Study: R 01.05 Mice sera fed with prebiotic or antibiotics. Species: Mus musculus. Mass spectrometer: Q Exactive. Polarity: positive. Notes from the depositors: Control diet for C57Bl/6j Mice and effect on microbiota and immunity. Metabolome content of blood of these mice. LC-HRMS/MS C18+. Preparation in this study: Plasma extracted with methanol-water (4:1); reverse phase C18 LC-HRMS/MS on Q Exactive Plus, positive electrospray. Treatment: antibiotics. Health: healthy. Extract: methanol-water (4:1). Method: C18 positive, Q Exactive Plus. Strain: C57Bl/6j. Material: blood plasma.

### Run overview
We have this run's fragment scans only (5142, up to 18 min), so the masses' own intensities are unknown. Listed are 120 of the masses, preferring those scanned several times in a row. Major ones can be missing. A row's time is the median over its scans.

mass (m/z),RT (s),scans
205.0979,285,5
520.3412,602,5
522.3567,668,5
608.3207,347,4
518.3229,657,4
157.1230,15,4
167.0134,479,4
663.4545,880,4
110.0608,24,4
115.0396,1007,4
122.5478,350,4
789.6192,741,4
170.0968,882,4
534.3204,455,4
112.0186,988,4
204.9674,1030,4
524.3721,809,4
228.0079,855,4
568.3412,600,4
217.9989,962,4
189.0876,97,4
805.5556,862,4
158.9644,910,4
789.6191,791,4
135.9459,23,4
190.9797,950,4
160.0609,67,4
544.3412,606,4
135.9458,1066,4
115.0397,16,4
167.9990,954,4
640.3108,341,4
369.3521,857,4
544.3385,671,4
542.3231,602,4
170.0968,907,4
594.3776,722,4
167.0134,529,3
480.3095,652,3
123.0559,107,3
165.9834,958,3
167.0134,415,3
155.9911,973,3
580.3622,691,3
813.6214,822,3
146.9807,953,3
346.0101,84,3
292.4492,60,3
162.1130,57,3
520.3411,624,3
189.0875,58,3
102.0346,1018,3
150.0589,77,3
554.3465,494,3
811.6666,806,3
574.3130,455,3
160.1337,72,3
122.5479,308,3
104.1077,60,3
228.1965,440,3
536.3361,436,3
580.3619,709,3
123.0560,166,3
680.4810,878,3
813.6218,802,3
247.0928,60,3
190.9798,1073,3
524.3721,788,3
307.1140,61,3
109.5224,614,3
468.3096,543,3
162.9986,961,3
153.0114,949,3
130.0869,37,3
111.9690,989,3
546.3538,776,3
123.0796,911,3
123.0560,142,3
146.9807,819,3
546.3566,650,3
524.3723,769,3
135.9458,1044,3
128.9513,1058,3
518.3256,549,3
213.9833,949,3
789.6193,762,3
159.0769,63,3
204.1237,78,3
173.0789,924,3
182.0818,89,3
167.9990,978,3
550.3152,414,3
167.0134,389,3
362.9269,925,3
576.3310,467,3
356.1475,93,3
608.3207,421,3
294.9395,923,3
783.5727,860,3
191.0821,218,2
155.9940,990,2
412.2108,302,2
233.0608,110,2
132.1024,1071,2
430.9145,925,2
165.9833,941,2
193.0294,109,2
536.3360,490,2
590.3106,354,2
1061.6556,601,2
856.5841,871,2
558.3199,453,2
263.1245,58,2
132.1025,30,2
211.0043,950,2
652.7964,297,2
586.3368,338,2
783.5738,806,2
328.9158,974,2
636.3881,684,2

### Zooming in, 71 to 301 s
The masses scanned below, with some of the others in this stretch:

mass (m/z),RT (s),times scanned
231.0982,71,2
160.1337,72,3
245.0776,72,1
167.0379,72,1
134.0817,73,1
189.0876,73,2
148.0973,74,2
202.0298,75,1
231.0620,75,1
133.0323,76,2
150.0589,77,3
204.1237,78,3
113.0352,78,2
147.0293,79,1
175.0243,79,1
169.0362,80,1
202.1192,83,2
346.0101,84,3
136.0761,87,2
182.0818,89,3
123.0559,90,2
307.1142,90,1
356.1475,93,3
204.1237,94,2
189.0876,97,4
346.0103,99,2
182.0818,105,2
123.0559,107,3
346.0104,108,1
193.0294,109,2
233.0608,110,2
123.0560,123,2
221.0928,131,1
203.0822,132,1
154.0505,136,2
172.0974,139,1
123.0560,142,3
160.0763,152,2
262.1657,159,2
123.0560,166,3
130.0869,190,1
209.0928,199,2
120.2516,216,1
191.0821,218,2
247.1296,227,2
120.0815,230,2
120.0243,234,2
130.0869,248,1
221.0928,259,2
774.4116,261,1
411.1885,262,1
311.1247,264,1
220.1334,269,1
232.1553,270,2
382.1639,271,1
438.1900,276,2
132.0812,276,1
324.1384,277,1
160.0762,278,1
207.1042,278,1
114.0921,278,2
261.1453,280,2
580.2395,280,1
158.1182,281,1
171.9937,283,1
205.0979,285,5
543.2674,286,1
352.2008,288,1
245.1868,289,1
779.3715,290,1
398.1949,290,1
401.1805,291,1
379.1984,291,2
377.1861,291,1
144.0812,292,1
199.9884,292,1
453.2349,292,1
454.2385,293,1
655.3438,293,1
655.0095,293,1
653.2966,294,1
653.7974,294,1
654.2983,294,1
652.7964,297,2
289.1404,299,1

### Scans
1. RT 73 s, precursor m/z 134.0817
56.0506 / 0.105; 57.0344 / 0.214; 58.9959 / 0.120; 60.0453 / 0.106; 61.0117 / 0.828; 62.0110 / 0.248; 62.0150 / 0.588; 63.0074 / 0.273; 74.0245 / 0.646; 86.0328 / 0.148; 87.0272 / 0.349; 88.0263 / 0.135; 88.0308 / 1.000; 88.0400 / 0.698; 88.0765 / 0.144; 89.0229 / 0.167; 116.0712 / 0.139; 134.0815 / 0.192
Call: Losses from the precursor: H2O to 116.0712, CH2O2 to 88.0765, C2H6O to 88.0400. Likely formula C5H11NO3 ([M+H]+, ion C5H12NO3+).

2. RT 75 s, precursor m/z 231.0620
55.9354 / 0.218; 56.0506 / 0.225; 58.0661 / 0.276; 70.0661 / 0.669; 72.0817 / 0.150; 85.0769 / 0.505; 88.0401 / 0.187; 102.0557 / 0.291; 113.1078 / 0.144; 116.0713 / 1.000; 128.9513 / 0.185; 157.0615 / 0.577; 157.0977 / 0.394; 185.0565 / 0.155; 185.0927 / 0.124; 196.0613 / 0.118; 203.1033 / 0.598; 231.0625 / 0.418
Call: Losses from the precursor: CH2O2 to 185.0565, C2H2O3 to 157.0615. Low-mass fragments fit 157.0615 C6H9N2O3+, 116.0713 C5H10NO2+, 102.0557 C4H8NO2+, 85.0769 C4H9N2+, 70.0661 C4H8N+. Possible markers: 70.0661 (proline immonium).

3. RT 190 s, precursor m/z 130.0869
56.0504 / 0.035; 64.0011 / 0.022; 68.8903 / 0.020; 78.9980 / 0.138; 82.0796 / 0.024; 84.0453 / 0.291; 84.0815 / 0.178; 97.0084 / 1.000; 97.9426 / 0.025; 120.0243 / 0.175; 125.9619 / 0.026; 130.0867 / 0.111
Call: Losses from the precursor: CH2O2 to 84.0815, C2H6O to 84.0453. The ion is C6H12NO2+. Much of the strong signal is not assigned to this ion.

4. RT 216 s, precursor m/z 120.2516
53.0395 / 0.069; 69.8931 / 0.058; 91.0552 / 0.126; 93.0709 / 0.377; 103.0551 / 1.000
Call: Not annotated.

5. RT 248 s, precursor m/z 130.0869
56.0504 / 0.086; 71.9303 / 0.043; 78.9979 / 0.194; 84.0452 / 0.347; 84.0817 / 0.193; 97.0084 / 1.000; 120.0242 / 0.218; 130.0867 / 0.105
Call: Losses from the precursor: CH2O2 to 84.0817, C2H6O to 84.0452. The ion is C6H12NO2+. Much of the strong signal is not assigned to this ion.

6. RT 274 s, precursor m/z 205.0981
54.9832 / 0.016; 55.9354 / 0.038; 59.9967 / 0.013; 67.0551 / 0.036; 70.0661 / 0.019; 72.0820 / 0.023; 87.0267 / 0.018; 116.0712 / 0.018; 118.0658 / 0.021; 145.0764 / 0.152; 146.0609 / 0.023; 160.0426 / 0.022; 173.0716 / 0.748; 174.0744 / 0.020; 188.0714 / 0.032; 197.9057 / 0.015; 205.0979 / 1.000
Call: Assigned ions: 188.0714 C11H10NO2+, 173.0716 C10H9N2O+, 145.0764 C9H9N2+, 67.0551 C5H7+. Tentative composition C11H13N2O2+.

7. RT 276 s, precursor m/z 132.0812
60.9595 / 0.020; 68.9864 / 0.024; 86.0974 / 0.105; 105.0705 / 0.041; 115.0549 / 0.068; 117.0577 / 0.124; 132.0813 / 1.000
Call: Peaks explained: 115.0549 C9H7+, 105.0705 C8H9+. The ion is C9H10N+.

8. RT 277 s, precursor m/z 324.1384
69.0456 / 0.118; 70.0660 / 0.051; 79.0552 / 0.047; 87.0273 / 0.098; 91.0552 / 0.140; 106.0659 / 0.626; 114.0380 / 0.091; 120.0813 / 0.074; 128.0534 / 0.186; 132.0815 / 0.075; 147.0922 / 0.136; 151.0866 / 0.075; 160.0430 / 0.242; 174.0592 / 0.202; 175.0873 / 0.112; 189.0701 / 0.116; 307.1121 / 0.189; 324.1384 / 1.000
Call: Peaks explained: 307.1121 C15H19N2O3S+, 174.0592 C7H12NO2S+, 160.0430 C6H10NO2S+, 128.0534 C6H10NS+, 106.0659 C7H8N+, 91.0552 C7H7+. The ion is C15H22N3O3S+.

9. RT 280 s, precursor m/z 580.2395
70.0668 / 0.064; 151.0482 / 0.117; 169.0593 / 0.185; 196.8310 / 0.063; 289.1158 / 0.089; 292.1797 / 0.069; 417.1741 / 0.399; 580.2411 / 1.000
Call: Likely formula C27H35N5O8 ([M+Na]+, ion C27H35N5NaO8+). This ion alone may not settle the call.

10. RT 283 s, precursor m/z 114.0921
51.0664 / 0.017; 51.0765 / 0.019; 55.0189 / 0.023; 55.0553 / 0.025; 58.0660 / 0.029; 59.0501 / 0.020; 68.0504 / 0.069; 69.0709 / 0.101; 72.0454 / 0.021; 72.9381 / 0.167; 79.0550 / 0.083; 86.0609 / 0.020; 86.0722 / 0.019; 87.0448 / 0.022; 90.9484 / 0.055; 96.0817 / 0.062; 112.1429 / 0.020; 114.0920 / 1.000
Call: Losses from the precursor: H2O to 96.0817, H2O + NH3 to 79.0550, CH3NO to 69.0709, C2H6O to 68.0504. Likely formula C6H11NO ([M+H]+, ion C6H12NO+).
Candidates for C6H11NO [M+H]+, with the chance of each: Caprolactam, OC1=NCCCCC1 (0.45) | other (0.55)

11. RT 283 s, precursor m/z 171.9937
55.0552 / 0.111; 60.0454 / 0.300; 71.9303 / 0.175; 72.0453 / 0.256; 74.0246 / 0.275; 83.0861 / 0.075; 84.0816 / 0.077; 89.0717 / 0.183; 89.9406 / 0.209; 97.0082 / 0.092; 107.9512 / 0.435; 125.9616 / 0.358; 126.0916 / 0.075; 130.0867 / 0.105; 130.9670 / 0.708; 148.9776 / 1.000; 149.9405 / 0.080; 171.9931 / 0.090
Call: Likely iron adduct ion: FeC4H8N2O2+.

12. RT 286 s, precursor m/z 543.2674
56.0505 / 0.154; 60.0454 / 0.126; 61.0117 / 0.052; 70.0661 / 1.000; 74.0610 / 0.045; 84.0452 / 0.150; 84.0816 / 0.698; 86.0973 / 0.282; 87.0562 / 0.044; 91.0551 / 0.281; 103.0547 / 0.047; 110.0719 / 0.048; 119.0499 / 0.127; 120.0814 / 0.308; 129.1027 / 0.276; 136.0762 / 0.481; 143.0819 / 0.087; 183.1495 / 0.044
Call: Likely formula C11H20N2O5 ([2M+Na]+, ion C22H40N4NaO10+). This ion alone may not settle the call.

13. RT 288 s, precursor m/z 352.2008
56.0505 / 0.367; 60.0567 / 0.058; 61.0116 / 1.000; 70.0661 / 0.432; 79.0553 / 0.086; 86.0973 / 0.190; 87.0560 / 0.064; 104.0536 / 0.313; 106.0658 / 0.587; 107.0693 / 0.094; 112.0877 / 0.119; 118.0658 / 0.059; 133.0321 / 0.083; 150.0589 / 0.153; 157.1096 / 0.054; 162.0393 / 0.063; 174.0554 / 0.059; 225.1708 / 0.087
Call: Low-mass fragments fit 112.0877 C5H10N3+, 106.0658 C7H8N+, 86.0973 C5H12N+, 70.0661 C4H8N+, 56.0505 C3H6N+. Possible markers: 86.0973 (leucine or isoleucine immonium), 70.0661 (proline immonium).

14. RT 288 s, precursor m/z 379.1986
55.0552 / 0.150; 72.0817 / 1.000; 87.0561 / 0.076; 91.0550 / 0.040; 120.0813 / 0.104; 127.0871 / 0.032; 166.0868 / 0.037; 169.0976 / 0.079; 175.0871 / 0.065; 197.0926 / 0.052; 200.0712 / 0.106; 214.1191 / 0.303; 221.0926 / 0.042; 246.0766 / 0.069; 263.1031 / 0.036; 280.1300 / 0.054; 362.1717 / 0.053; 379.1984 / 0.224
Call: [M+H]+ of C18H26N4O5; probably Val-Asn-Phe, CC(C)C(N)C(=O)NC(CC(N)=O)C(=O)NC(Cc1ccccc1)C(=O)O or a near isomer.

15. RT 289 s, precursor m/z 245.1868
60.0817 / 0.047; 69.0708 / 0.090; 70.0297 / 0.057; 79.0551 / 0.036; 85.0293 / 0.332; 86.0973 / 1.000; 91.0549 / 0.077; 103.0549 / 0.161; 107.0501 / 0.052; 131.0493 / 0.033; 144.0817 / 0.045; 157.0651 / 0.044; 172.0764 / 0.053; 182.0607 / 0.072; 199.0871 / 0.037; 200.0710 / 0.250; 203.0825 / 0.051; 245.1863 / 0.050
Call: Tentative composition C12H25N2O3+. Class: Carboxylic acids and derivatives.

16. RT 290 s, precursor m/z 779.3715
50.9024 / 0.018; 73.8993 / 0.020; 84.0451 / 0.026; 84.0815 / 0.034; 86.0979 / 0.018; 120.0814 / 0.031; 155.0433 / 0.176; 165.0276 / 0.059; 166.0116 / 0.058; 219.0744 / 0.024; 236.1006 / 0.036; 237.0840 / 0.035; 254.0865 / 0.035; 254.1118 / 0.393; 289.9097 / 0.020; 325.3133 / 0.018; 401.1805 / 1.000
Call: Appears at about the same time as scan 14, and together they fit one molecule, C18H26N4O5, as [M+H]+ there and [2M+Na]+ here. [2M+Na]+ of C18H26N4O5; probably Val-Asn-Phe, CC(C)C(N)C(=O)NC(CC(N)=O)C(=O)NC(Cc1ccccc1)C(=O)O or a near isomer. This ion alone may not settle the call.

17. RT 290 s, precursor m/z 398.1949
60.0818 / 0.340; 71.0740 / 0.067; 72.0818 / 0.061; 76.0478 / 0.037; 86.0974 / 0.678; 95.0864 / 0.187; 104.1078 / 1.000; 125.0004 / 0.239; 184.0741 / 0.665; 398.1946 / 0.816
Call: A weak lead: LPC 8:1;O, C16H32NO8P, [M+H]+.

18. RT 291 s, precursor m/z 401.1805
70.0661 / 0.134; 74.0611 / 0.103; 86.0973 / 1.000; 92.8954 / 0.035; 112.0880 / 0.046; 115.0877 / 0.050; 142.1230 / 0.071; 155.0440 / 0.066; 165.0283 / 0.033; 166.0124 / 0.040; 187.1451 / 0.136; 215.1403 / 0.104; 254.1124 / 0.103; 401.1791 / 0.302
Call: Comes out with scan 14, and together they fit one molecule, C18H26N4O5, as [M+H]+ there and [M+Na]+ here. [M+Na]+ of C18H26N4O5; probably Val-Asn-Phe, CC(C)C(N)C(=O)NC(CC(N)=O)C(=O)NC(Cc1ccccc1)C(=O)O or a near isomer. This ion alone may not settle the call.

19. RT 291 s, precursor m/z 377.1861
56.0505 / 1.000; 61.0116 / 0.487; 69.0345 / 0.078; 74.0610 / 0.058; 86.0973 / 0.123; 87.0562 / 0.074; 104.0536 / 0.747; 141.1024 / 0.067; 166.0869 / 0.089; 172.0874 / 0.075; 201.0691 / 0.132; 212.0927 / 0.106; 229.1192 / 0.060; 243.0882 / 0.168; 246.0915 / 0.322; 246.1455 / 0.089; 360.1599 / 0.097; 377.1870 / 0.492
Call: Assigned ions: 104.0536 C4H10NS+, 56.0505 C3H6N+. [M+H]+ of C15H28N4O5S; a weak lead is Met-Asn-Ile, CCC(C)C(NC(=O)C(CC(N)=O)NC(=O)C(N)CCSC)C(=O)O or something close to it.
Candidates for C15H28N4O5S [M+H]+, with the chance of each: Met-Asn-Ile, CCC(C)C(NC(=O)C(CC(N)=O)NC(=O)C(N)CCSC)C(=O)O (0.35) | other (0.65)

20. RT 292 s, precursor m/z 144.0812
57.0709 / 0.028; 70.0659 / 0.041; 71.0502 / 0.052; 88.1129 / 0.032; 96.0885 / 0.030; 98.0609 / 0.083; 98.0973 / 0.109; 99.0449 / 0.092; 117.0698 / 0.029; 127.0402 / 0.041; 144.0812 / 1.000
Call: Losses from the precursor: HCN to 117.0698. Tentative composition C10H10N+. May be an in-source fragment.

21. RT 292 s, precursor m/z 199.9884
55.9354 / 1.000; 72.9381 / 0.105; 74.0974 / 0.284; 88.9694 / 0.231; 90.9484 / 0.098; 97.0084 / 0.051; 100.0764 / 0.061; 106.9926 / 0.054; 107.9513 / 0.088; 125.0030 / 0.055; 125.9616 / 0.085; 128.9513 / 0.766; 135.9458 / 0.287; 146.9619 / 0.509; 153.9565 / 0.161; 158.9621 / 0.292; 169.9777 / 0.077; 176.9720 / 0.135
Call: Reads as inorganic or metal-containing ion.

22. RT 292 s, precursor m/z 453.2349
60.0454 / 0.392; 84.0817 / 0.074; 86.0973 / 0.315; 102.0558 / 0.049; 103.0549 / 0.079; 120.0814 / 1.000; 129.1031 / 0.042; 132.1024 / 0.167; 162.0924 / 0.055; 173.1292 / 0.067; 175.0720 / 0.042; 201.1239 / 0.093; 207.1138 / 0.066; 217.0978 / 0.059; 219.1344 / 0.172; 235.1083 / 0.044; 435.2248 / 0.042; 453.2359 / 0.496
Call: Assigned ions: 201.1239 C9H17N2O3+, 132.1024 C6H14NO2+, 120.0814 C8H10N+, 103.0549 C8H7+, 86.0973 C5H12N+, 60.0454 C2H6NO+. Likely formula C21H32N4O7 ([M+H]+, ion C21H33N4O7+). Class: Polypeptides.
Candidates for C21H32N4O7 [M+H]+, with the chance of each: CC(C)CC(NC(=O)C(CO)NC(=O)C(CO)NC(=O)C(N)Cc1ccccc1)C(=O)O (in silico) (0.17) | CCC(C)C(NC(=O)C(CO)NC(=O)C(CO)NC(=O)C(N)Cc1ccccc1)C(=O)O (in silico) (0.06) | other (0.77)

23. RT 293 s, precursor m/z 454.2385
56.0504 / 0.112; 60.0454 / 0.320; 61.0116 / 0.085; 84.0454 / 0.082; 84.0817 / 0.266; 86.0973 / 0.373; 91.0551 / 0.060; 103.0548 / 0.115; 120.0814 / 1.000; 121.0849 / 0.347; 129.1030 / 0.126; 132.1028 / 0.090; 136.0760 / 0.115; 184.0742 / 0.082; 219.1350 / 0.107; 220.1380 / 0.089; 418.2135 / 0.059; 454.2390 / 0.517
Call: Likely formula C21H32N4O7 ([M+H]+, ion C21H33N4O7+). The selected precursor is its M+1 isotope peak.

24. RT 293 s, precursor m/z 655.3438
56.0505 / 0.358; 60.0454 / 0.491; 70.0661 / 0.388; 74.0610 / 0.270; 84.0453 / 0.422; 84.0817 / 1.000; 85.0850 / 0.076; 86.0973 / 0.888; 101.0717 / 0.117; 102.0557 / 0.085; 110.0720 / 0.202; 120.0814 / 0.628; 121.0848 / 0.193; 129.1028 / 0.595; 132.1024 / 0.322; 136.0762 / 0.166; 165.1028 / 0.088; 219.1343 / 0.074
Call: Low-mass fragments fit 120.0814 C8H10N+, 86.0973 C5H12N+, 84.0817 C5H10N+, 84.0453 C4H6NO+, 60.0454 C2H6NO+. Possible markers: 120.0814 (phenylalanine immonium), 86.0973 (leucine or isoleucine immonium), 84.0817 (lysine or pipecolate immonium).

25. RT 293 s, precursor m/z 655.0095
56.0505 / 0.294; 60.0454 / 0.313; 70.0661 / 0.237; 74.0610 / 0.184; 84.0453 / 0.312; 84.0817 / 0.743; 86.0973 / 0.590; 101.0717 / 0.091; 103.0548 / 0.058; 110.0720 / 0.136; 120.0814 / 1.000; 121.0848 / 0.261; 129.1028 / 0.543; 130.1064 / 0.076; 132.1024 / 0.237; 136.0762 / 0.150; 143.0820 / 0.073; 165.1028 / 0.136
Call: Low-mass fragments fit 120.0814 C8H10N+, 86.0973 C5H12N+, 84.0817 C5H10N+, 84.0453 C4H6NO+, 60.0454 C2H6NO+. Possible markers: 120.0814 (phenylalanine immonium), 86.0973 (leucine or isoleucine immonium), 84.0817 (lysine or pipecolate immonium).

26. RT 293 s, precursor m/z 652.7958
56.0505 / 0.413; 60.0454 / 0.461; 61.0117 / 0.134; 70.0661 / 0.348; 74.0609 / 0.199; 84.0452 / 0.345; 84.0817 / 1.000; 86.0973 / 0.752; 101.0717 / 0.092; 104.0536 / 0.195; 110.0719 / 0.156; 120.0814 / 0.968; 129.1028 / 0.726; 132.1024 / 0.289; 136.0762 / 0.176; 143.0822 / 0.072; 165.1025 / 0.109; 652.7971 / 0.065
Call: Low-mass fragments fit 120.0814 C8H10N+, 86.0973 C5H12N+, 84.0817 C5H10N+, 60.0454 C2H6NO+, 56.0505 C3H6N+. Possible markers: 120.0814 (phenylalanine immonium), 86.0973 (leucine or isoleucine immonium), 84.0817 (lysine or pipecolate immonium).

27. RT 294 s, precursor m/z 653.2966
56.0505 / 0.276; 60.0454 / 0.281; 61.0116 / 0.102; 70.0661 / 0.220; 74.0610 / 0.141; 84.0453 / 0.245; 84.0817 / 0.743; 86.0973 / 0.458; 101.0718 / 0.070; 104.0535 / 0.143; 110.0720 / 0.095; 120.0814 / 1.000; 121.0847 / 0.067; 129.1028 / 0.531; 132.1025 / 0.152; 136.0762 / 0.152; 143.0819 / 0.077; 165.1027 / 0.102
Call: Low-mass fragments fit 120.0814 C8H10N+, 86.0973 C5H12N+, 84.0817 C5H10N+, 60.0454 C2H6NO+, 56.0505 C3H6N+. Possible markers: 120.0814 (phenylalanine immonium), 86.0973 (leucine or isoleucine immonium), 84.0817 (lysine or pipecolate immonium).

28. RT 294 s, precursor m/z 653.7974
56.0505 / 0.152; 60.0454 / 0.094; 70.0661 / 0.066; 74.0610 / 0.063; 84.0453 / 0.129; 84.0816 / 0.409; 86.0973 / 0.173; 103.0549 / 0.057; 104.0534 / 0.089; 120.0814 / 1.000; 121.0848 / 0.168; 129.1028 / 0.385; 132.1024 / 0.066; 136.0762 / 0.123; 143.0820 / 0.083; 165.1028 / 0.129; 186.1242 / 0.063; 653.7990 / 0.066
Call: Low-mass fragments fit 120.0814 C8H10N+, 86.0973 C5H12N+, 84.0816 C5H10N+, 84.0453 C4H6NO+, 56.0505 C3H6N+. Possible markers: 120.0814 (phenylalanine immonium), 86.0973 (leucine or isoleucine immonium), 84.0816 (lysine or pipecolate immonium).

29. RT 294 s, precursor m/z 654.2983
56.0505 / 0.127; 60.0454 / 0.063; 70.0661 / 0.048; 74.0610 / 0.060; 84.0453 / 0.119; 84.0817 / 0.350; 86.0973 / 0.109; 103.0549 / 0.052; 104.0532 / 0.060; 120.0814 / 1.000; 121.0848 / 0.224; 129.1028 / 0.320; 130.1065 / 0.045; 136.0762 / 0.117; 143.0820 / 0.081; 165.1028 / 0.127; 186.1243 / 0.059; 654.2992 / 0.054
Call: Low-mass fragments fit 120.0814 C8H10N+, 86.0973 C5H12N+, 84.0817 C5H10N+, 84.0453 C4H6NO+, 56.0505 C3H6N+. Possible markers: 120.0814 (phenylalanine immonium), 84.0817 (lysine or pipecolate immonium). Formula candidates: C41H40N3O5+, score 0.09.

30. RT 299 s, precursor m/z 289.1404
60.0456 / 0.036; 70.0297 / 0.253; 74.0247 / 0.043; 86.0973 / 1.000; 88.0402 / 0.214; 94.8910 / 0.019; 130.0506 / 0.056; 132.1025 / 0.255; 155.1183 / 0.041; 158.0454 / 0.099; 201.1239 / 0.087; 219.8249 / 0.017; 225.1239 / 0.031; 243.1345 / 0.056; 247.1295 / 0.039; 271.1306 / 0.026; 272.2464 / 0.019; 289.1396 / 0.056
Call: Likely formula C12H20N2O6 ([M+H]+, ion C12H21N2O6+). Class: Carboxylic acids and derivatives.

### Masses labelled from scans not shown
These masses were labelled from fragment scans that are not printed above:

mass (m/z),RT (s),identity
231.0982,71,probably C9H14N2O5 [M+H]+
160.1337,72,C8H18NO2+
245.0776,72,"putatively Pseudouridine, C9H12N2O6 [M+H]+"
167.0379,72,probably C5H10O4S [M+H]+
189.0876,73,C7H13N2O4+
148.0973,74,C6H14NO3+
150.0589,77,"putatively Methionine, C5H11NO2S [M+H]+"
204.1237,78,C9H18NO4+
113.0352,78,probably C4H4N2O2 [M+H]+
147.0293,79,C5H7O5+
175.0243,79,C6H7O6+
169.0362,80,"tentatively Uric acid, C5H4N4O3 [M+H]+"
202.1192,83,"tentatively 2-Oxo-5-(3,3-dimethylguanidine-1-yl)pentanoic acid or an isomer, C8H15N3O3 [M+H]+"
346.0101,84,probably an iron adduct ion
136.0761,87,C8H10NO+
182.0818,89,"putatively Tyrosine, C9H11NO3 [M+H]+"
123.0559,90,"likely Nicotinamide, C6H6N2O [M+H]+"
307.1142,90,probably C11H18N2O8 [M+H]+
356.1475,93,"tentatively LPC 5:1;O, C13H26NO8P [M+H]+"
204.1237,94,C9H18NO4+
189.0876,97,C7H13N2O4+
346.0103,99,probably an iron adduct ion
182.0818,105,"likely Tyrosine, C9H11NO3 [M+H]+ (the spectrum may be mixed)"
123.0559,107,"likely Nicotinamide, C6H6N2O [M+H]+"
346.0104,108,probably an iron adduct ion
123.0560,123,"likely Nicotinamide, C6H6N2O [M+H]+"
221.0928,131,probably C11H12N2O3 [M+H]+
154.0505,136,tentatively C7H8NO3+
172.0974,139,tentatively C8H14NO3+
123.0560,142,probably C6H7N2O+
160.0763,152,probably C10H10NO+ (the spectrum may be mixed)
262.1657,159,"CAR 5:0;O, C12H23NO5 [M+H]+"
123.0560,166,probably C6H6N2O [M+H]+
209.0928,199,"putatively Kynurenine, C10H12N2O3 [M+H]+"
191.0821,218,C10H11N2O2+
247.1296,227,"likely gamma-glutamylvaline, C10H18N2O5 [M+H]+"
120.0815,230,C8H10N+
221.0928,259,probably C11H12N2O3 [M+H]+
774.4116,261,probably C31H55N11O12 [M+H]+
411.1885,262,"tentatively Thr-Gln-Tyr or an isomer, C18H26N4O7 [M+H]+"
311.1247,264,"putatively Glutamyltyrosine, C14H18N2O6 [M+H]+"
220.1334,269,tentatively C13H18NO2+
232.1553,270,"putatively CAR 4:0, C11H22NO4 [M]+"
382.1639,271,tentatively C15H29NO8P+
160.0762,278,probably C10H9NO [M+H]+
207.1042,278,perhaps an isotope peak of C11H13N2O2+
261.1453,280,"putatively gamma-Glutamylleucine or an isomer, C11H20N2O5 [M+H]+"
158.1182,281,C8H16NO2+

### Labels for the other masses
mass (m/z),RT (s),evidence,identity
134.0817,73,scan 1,probably C5H11NO3 [M+H]+
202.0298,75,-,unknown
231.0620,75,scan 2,unknown
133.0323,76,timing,probably [M+H-NH3]+ of the molecule that gives 150.0589 (putatively Methionine)
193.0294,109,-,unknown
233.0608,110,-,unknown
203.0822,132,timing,probably [M+H-H2O]+ of the molecule that gives 221.0928 (C11H12N2O3)
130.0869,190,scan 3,probably C6H12NO2+ (the spectrum may be mixed)
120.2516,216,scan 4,unknown
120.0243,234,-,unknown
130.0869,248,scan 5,probably C6H12NO2+ (the spectrum may be mixed)
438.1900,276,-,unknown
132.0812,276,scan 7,C9H10N+
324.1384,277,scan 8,C15H22N3O3S+
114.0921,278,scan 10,probably C6H11NO [M+H]+
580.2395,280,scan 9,probably C27H35N5O8 [M+Na]+
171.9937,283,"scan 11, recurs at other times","probably an iron adduct ion (perhaps background, or a peak's tail)"
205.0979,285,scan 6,tentatively C11H13N2O2+
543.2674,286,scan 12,probably C11H20N2O5 [2M+Na]+
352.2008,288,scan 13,unknown
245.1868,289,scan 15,tentatively C12H25N2O3+
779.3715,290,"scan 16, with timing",probably [2M+Na]+ of the molecule that gives 379.1984 (likely Val-Asn-Phe or an isomer)
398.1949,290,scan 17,"tentatively LPC 8:1;O, C16H32NO8P [M+H]+"
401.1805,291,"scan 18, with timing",probably [M+Na]+ of the molecule that gives 379.1984 (likely Val-Asn-Phe or an isomer)
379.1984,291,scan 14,"likely Val-Asn-Phe or an isomer, C18H26N4O5 [M+H]+"
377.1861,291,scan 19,"tentatively Met-Asn-Ile or an isomer, C15H28N4O5S [M+H]+"
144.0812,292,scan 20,tentatively C10H10N+
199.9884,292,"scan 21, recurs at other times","probably an inorganic or metal-containing ion (perhaps background, or a peak's tail)"
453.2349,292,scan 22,probably C21H32N4O7 [M+H]+
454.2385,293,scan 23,perhaps an isotope peak of C21H33N4O7+
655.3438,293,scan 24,unknown
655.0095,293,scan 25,unknown
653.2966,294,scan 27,unknown
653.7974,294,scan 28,unknown
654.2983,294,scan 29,unknown
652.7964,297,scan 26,unknown
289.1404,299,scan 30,probably C12H20N2O6 [M+H]+

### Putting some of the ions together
- At 77 s, 2 masses probably come from one molecule, putatively Methionine (C5H11NO2S): 150.0589 [M+H]+ and 133.0323 [M+H-NH3]+.
- At 131 s, 2 masses probably come from one molecule, C11H12N2O3: 221.0928 [M+H]+ and 203.0822 [M+H-H2O]+.
- At 291 s, 3 masses probably come from one molecule, likely Val-Asn-Phe or an isomer (C18H26N4O5): 379.1984 [M+H]+, 401.1805 [M+Na]+ and 779.3715 [2M+Na]+.